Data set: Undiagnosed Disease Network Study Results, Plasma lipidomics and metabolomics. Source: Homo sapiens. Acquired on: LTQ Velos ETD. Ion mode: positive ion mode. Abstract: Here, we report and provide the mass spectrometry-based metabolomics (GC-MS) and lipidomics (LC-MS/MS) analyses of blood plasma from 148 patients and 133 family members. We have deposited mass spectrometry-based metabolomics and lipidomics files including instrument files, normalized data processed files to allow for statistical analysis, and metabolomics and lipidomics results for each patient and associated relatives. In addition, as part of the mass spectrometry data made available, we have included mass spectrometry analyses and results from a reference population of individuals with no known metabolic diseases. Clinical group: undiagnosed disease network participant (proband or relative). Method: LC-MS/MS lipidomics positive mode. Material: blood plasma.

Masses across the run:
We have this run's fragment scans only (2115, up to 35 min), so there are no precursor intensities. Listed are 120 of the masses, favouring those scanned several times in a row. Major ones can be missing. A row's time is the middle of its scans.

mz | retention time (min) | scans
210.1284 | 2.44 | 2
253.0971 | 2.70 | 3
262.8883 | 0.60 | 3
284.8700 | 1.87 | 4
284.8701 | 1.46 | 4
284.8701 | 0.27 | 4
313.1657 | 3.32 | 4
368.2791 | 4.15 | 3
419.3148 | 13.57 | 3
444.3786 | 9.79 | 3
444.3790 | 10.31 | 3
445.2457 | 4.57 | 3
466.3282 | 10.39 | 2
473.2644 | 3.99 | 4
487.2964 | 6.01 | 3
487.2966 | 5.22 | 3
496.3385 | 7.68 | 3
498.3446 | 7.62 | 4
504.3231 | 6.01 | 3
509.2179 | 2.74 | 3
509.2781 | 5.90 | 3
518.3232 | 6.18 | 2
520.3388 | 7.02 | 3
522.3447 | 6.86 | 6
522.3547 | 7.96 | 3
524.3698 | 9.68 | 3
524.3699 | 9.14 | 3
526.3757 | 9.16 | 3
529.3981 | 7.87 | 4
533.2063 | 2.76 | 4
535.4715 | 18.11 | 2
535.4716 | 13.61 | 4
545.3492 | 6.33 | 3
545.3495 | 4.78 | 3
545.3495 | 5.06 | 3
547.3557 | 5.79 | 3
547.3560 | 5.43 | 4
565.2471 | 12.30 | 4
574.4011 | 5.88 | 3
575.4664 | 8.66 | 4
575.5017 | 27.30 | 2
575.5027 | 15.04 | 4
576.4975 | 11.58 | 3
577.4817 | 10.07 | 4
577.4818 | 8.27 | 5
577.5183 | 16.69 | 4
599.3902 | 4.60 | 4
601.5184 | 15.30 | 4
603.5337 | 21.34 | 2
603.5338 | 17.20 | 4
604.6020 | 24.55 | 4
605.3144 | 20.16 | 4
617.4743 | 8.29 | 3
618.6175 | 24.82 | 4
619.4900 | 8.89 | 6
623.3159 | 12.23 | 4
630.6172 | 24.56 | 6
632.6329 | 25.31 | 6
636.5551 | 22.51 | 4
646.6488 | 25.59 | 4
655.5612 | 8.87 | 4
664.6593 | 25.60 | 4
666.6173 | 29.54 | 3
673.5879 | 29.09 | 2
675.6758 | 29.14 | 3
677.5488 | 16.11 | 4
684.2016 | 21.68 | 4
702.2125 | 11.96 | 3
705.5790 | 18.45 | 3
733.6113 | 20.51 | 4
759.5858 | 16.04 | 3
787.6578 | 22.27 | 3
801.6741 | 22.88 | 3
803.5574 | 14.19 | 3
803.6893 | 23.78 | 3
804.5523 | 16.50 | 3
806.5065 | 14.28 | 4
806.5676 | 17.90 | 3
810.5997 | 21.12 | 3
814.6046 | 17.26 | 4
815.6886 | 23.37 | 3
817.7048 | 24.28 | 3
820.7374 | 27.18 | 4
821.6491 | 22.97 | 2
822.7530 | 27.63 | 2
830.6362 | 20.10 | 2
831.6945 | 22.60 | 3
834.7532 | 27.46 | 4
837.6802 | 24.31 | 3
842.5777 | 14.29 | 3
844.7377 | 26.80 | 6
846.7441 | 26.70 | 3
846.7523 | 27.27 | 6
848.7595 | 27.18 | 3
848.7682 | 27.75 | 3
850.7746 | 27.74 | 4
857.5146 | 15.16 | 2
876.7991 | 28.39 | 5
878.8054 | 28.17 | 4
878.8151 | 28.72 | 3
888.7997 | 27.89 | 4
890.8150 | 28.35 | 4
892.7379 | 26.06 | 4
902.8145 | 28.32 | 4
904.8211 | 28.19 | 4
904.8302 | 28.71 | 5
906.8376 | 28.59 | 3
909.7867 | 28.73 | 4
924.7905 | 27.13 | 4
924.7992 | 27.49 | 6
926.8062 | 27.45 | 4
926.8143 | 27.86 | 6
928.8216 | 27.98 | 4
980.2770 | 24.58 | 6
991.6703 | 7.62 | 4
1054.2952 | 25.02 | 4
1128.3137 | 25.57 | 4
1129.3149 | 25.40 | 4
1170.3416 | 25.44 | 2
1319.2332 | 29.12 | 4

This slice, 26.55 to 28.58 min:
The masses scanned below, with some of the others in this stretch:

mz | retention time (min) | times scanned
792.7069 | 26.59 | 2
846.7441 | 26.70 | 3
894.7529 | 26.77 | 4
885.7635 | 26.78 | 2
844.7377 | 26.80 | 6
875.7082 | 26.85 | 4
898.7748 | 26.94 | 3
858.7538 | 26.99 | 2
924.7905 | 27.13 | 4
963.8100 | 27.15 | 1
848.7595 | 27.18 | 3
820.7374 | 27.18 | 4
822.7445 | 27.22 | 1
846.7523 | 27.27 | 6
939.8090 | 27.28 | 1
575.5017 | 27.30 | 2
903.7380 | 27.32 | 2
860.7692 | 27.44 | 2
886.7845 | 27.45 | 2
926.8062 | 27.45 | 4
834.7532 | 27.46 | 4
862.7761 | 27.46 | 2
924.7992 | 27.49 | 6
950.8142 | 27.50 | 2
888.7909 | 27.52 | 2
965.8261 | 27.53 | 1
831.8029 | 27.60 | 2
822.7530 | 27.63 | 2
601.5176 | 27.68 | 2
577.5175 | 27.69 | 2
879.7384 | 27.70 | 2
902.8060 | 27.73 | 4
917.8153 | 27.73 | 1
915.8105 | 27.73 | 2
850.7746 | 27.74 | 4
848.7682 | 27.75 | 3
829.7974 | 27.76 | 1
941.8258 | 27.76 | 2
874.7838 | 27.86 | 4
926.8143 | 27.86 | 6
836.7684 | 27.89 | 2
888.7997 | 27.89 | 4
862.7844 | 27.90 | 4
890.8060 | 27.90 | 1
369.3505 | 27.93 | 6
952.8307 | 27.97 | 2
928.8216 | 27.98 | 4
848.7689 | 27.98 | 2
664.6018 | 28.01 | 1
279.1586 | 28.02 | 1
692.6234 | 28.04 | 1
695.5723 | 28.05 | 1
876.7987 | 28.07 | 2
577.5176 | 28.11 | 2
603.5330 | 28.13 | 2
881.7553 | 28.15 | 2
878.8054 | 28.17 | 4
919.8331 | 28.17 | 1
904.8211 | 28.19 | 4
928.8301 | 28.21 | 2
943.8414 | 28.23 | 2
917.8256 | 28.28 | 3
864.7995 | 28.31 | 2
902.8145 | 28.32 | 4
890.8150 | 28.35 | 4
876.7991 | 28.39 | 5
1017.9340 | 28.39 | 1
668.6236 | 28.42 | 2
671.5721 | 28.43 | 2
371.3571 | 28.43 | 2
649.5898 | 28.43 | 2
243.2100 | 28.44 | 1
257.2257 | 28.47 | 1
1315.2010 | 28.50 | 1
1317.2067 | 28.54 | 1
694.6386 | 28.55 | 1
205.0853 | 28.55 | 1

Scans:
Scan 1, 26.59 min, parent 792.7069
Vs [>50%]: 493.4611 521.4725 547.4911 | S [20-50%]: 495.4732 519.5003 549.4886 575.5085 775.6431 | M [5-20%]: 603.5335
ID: Tentative composition C49H94NO6+.

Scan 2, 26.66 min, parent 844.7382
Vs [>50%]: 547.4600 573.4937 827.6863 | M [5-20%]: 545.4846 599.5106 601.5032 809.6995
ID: Composition C53H98NO6+; not identified further.

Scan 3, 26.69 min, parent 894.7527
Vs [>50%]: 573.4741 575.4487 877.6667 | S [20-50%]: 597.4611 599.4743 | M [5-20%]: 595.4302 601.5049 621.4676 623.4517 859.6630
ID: Tentative composition C57H100NO6+.

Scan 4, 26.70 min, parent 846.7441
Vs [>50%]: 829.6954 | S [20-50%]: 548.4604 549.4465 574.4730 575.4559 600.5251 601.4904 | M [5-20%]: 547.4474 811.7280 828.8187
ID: Tentative composition C53H98NO6+. What was isolated is the M+2 isotope of that ion.

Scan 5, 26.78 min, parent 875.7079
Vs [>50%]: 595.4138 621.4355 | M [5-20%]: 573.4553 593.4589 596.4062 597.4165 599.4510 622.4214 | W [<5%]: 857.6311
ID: Composition C55H96NaO6+; not identified further. This scan alone may not settle the call. Some main peaks are unassigned, so the spectrum may be mixed.

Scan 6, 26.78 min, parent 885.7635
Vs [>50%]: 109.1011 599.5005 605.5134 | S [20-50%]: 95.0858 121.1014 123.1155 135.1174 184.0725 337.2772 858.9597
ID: Small ions: 135.1174 C10H15+, 121.1014 C9H13+, 109.1011 C8H13+, 95.0858 C7H11+. No formula scored well. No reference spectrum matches.

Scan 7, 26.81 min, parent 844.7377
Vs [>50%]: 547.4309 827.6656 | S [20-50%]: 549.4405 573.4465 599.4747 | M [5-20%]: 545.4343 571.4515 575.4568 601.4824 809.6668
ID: Tentative composition C53H98NO6+. Some main peaks are unassigned, so the spectrum may be mixed.

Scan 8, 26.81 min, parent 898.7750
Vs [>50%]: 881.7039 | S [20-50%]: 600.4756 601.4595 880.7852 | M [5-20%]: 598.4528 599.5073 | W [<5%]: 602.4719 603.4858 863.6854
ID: Composition C57H102NO6+; not identified further. What was isolated is the M+2 isotope of that ion.

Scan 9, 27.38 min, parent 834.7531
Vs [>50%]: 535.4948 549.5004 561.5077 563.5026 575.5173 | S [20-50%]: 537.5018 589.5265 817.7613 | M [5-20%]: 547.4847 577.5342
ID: Composition C52H100NO6+; not identified further. Class: Glycerolipids.
Peaks:
563.5026 C36H67O4+
561.5077 C33H69O6+

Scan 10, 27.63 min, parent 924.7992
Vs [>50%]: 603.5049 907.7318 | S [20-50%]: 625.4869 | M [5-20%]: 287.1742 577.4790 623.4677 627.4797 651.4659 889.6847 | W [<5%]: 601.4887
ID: Composition C59H106NO6+; not identified further. This scan alone may not settle the call. Some main peaks are unassigned, so the spectrum may be mixed.

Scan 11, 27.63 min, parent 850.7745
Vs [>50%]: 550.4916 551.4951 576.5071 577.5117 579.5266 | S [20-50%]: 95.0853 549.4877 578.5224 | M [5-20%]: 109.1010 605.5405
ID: Tentative composition C53H102NO6+. What was isolated is the M+2 isotope of that ion.

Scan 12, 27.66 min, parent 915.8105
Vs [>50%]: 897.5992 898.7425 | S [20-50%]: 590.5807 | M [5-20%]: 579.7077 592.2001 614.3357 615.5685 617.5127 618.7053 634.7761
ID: Tentative composition C57H107N2O6+. This ion alone may not settle the call. Some main peaks are unassigned, so the spectrum may be mixed.

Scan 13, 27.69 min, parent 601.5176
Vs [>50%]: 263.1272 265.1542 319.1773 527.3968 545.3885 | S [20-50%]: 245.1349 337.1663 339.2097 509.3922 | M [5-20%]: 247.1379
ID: Tentative composition C39H69O4+. This scan alone may not settle the call. Some main peaks are unassigned, so the spectrum may be mixed.

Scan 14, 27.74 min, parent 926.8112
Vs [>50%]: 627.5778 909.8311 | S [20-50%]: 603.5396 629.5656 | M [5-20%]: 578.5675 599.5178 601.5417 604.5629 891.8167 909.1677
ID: Composition C59H108NO6+; not identified further. This scan alone may not settle the call.

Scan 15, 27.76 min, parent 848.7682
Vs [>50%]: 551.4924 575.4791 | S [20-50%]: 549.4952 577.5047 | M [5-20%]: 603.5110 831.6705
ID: Composition C53H102NO6+; not identified further. This scan alone may not settle the call.

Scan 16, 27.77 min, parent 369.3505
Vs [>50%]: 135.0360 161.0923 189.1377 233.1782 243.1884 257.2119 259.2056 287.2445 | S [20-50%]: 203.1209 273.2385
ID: Composition C27H45+; not identified further. This scan alone may not settle the call. Some main peaks are unassigned, so the spectrum may be mixed.

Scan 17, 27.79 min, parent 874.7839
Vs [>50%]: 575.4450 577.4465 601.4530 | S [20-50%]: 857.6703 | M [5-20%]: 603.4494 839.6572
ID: Composition C55H104NO6+; not identified further. This scan alone may not settle the call. Some main peaks are unassigned, so the spectrum may be mixed.

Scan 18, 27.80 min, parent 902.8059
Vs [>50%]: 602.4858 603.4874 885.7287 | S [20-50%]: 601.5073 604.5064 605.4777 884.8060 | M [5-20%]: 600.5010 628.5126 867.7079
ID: Tentative composition C57H106NO6+. What was isolated is the M+2 isotope of that ion.

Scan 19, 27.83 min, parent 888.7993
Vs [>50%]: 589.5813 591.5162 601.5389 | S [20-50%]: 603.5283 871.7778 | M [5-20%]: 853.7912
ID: Tentative composition C56H106NO6+.
Peaks:
871.7778 C56H103O6+ (NH3 lost)
601.5389 C36H73O6+

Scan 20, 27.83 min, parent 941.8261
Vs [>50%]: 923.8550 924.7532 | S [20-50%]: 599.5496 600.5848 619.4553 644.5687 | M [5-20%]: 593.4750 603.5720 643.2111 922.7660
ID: Tentative composition C59H109N2O6+. This ion alone may not settle the call.

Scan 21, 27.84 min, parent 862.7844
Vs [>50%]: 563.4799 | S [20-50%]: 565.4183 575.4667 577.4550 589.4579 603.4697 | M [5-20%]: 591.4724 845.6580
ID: Composition C54H104NO6+; not identified further. This scan alone may not settle the call. Some main peaks are unassigned, so the spectrum may be mixed.

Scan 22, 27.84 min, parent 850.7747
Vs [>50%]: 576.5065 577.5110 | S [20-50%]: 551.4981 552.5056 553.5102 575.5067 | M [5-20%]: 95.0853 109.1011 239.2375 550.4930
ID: Composition C53H102NO6+; not identified further. What was isolated is the M+2 isotope of that ion.

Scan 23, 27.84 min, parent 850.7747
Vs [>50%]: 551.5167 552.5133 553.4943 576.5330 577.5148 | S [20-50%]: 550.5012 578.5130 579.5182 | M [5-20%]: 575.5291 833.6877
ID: Composition C53H102NO6+; not identified further. What was isolated is the M+2 isotope of that ion.

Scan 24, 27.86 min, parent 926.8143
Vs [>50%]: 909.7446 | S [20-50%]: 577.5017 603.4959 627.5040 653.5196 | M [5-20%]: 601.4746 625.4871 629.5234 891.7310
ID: Composition C59H108NO6+; not identified further. This scan alone may not settle the call. Some main peaks are unassigned, so the spectrum may be mixed.

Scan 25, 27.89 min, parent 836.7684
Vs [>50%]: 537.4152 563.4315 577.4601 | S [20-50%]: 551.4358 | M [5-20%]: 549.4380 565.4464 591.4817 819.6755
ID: Tentative composition C52H102NO6+. This scan alone may not settle the call. Some main peaks are unassigned, so the spectrum may be mixed.

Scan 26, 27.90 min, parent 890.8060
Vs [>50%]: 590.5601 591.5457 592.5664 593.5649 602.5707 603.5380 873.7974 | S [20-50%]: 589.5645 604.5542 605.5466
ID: Tentative composition C56H106NO6+. What was isolated is the M+2 isotope of that ion.

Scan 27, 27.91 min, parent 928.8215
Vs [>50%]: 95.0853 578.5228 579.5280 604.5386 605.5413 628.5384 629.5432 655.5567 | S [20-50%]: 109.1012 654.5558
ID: Composition C59H108NO6+; not identified further. What was isolated is the M+2 isotope of that ion.

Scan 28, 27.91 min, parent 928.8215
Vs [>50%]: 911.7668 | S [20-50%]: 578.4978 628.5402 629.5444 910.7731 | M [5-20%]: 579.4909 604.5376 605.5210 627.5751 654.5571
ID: Composition C59H108NO6+; not identified further. What was isolated is the M+2 isotope of that ion.

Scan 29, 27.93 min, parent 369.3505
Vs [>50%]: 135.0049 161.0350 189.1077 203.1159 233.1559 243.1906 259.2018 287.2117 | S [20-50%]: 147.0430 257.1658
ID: Composition C27H45+; not identified further. This scan alone may not settle the call. Some main peaks are unassigned, so the spectrum may be mixed.

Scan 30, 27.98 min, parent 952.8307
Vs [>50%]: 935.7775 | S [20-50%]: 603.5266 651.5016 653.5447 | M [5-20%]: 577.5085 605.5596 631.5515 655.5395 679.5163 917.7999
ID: Composition C61H110NO6+; not identified further. Some main peaks are unassigned, so the spectrum may be mixed.

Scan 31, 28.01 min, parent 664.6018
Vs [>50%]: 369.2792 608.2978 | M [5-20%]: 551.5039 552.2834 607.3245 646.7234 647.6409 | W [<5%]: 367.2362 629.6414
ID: Tentative composition C45H78NO2+. This scan alone may not settle the call. Some main peaks are unassigned, so the spectrum may be mixed.

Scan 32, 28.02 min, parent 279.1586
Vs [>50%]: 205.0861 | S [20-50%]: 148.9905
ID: C16H23O4+; most likely C16H22O4 as [M+H]+. No structure assigned.
Peaks:
205.0861 C12H13O3+ (C4H10O lost)

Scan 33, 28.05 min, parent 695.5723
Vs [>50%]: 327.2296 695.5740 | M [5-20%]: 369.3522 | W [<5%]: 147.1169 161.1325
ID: Probably CE 20:4, C47H76O2, as [M+Na]+.
Peaks:
695.5740 precursor
369.3522 C27H45+
327.2296 C20H32NaO2+
161.1325 C12H17+
147.1169 C11H15+

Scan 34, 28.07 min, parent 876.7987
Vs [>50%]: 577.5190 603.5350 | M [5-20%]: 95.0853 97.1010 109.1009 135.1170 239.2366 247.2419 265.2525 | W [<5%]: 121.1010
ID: Level 3: TG 52:2 | C55H102O6 | [M+NH4]+. Sum composition; the individual chains are not resolved.
Peaks:
603.5350 C39H71O4+
577.5190 C37H69O4+
265.2525 C18H33O+
247.2419 C18H31+
239.2366 C16H31O+
135.1170 C10H15+
121.1010 C9H13+
109.1009 C8H13+
97.1010 C7H13+
95.0853 C7H11+

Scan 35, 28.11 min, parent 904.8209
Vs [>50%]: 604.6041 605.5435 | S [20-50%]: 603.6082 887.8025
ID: Tentative composition C57H108NO6+. What was isolated is the M+2 isotope of that ion.

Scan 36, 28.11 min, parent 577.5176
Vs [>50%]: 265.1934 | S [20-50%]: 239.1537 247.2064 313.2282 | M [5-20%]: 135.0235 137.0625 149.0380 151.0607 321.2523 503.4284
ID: Composition C37H69O4+; not identified further. This scan alone may not settle the call.

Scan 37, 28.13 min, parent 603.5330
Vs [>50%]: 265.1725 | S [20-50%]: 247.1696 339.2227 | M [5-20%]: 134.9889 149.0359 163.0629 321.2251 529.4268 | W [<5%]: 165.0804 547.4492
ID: Tentative composition C39H71O4+. This scan alone may not settle the call. Some main peaks are unassigned, so the spectrum may be mixed.

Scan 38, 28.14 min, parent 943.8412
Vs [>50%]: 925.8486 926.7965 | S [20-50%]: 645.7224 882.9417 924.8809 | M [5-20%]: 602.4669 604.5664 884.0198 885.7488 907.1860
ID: Tentative composition C59H111N2O6+. This ion alone may not settle the call.

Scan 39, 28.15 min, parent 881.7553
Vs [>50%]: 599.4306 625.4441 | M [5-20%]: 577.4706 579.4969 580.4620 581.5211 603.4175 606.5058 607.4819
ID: Elutes with scan 34, and together they fit one molecule, C55H102O6, as [M+NH4]+ there and [M+Na]+ here. The ion is then C55H102NaO6+.
Peaks:
599.4306 C35H60NaO6+

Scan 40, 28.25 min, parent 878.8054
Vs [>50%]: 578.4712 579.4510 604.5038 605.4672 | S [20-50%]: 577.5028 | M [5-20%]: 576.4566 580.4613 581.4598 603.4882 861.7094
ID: Tentative composition C55H106NO6+. What was isolated is the M+2 isotope of that ion.

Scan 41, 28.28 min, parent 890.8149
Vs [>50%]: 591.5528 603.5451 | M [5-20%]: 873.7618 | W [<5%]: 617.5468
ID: Tentative composition C56H108NO6+.

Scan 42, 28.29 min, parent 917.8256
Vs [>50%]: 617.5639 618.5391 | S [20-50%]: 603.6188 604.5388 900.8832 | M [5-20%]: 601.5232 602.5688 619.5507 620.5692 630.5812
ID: Tentative composition C57H109N2O6+.

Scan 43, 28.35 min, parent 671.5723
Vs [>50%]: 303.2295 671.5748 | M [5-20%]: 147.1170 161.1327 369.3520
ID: Level 3: C45H76O2 | [M+Na]+ | CE 18:2 or isomer. Compound class: cholesteryl ester.
Peaks:
671.5748 precursor
369.3520 C27H45+
303.2295 C18H32NaO2+
161.1327 C12H17+

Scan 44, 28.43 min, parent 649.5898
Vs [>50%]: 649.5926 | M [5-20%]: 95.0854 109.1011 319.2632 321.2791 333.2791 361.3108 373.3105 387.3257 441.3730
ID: Appears at about the same time as scan 43, and the two masses fit one molecule, C45H76O2, as [M+Na]+ there and [M+H]+ here. Tentatively the lipid CE 18:2 (C45H76O2, [M+H]+).
Peaks:
649.5926 precursor
441.3730 C30H49O2+
387.3257 C26H43O2+
373.3105 C25H41O2+
361.3108 C24H41O2+
333.2791 C22H37O2+
321.2791 C21H37O2+
319.2632 C21H35O2+
109.1011 C8H13+
95.0854 C7H11+

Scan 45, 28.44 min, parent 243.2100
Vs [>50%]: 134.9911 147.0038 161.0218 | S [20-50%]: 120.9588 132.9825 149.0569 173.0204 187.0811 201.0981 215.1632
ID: Composition C18H27+; not identified further. This scan alone may not settle the call. Some main peaks are unassigned, so the spectrum may be mixed.

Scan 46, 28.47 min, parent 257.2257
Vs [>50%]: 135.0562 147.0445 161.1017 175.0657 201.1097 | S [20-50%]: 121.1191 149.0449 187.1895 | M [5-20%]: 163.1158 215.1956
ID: Composition C19H29+; not identified further. This scan alone may not settle the call. Some main peaks are unassigned, so the spectrum may be mixed.

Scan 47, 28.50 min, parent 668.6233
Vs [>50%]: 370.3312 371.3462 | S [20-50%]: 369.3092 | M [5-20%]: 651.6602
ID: Tentative composition C45H80NO2+. What was isolated is the M+2 isotope of that ion.

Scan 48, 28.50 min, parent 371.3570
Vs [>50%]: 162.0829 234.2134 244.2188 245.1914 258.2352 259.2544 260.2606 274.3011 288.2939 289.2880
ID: No formula scored well. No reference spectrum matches.

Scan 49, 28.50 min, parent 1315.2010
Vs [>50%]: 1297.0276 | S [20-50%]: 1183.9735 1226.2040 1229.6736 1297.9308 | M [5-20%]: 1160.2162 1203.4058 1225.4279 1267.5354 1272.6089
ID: Composition C90H156NO4+; not identified further. This ion alone may not settle the call. Some main peaks are unassigned, so the spectrum may be mixed.

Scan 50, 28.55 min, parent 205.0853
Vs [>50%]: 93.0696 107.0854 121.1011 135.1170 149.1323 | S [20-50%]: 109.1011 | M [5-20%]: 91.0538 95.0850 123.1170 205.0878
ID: Composition C12H13O3+; not identified further.
Peaks:
205.0878 precursor
121.1011 C9H13+ (C3O3 lost)
107.0854 C8H11+ (C4H2O3 lost)
93.0696 C7H9+
91.0538 C7H7+

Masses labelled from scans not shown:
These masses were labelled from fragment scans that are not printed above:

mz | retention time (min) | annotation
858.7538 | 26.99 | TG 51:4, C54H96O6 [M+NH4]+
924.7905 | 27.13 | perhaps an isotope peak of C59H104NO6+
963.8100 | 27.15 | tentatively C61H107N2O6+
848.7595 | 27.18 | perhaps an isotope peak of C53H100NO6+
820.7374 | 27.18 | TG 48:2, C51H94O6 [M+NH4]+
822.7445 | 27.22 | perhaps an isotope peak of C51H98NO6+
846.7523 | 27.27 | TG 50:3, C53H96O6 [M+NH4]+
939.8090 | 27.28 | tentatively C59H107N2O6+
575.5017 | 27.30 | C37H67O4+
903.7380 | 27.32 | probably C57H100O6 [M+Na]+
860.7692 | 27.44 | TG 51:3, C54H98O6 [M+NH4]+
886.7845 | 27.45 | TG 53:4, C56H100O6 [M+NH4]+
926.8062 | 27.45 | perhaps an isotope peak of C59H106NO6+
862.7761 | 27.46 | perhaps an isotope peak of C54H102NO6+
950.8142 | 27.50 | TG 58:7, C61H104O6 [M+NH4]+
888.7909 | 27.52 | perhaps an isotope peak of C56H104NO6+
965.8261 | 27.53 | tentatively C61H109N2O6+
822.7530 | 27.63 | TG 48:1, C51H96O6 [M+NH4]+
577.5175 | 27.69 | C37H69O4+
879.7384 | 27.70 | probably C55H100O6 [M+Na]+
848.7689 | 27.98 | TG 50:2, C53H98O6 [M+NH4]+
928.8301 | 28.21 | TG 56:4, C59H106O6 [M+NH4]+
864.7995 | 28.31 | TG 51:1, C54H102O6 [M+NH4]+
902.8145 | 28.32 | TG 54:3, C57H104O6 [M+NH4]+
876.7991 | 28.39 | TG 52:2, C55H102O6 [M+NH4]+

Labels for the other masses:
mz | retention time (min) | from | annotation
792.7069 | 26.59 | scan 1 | tentatively C49H94NO6+
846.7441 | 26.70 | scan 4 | perhaps an isotope peak of C53H98NO6+
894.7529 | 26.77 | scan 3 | tentatively C57H100NO6+
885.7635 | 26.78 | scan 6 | unassigned
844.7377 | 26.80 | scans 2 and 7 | probably C53H98NO6+
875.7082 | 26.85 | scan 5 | probably C55H96NaO6+ (the spectrum may be mixed)
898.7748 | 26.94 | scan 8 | perhaps an isotope peak of C57H102NO6+
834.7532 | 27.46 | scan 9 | C52H100NO6+
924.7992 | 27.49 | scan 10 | probably C59H106NO6+ (the spectrum may be mixed)
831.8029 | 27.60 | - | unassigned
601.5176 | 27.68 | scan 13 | tentatively C39H69O4+ (the spectrum may be mixed)
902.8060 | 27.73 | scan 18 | perhaps an isotope peak of C57H106NO6+
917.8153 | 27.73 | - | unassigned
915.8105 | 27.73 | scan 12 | tentatively C57H107N2O6+ (the spectrum may be mixed)
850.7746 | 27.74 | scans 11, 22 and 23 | perhaps an isotope peak of C53H102NO6+
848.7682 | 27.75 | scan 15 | probably C53H102NO6+
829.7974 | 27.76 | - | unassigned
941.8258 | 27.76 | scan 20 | tentatively C59H109N2O6+
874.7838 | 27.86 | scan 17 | probably C55H104NO6+ (the spectrum may be mixed)
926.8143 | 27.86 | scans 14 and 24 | probably C59H108NO6+
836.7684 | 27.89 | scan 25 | tentatively C52H102NO6+ (the spectrum may be mixed)
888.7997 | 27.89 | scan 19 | tentatively C56H106NO6+
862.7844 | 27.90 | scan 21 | probably C54H104NO6+ (the spectrum may be mixed)
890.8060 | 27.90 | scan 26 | perhaps an isotope peak of C56H106NO6+
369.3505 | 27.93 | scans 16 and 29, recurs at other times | probably C27H45+ (the spectrum may be mixed) (perhaps background, or a peak's tail)
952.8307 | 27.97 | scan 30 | probably C61H110NO6+ (the spectrum may be mixed)
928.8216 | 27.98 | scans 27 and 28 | perhaps an isotope peak of C59H108NO6+
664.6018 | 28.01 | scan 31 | tentatively C45H78NO2+ (the spectrum may be mixed)
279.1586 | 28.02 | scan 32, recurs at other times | probably C16H22O4 [M+H]+ (perhaps background, or a peak's tail)
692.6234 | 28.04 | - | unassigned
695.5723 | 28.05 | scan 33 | likely CE 20:4, C47H76O2 [M+Na]+
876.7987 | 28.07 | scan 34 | TG 52:2, C55H102O6 [M+NH4]+
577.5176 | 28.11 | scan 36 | probably C37H69O4+
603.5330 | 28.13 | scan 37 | tentatively C39H71O4+ (the spectrum may be mixed)
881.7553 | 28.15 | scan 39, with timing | probably [M+Na]+ of the molecule that gives 876.7987 (TG 52:2)
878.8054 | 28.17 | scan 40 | perhaps an isotope peak of C55H106NO6+
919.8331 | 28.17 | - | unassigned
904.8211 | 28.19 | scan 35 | perhaps an isotope peak of C57H108NO6+
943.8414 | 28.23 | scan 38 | tentatively C59H111N2O6+
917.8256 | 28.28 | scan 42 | tentatively C57H109N2O6+
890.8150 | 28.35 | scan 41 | tentatively C56H108NO6+
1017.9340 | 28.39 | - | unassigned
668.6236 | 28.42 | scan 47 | perhaps an isotope peak of C45H80NO2+
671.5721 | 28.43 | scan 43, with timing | probably [M+Na]+ of the molecule that gives 649.5898 (tentatively CE 18:2)
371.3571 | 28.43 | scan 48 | unassigned
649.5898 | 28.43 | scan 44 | tentatively CE 18:2, C45H76O2 [M+H]+
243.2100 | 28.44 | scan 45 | probably C18H27+ (the spectrum may be mixed)
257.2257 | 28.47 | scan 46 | probably C19H29+ (the spectrum may be mixed)
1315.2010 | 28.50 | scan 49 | probably C90H156NO4+ (the spectrum may be mixed)
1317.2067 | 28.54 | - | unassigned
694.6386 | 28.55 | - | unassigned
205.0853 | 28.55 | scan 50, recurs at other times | C12H13O3+ (perhaps background, or a peak's tail)

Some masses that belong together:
- At 28.07 min, 2 masses probably come from one molecule, TG 52:2 (C55H102O6): 876.7987 [M+NH4]+ and 881.7553 [M+Na]+.
- At 28.43 min, 2 masses probably come from one molecule, tentatively CE 18:2 (C45H76O2): 649.5898 [M+H]+ and 671.5721 [M+Na]+.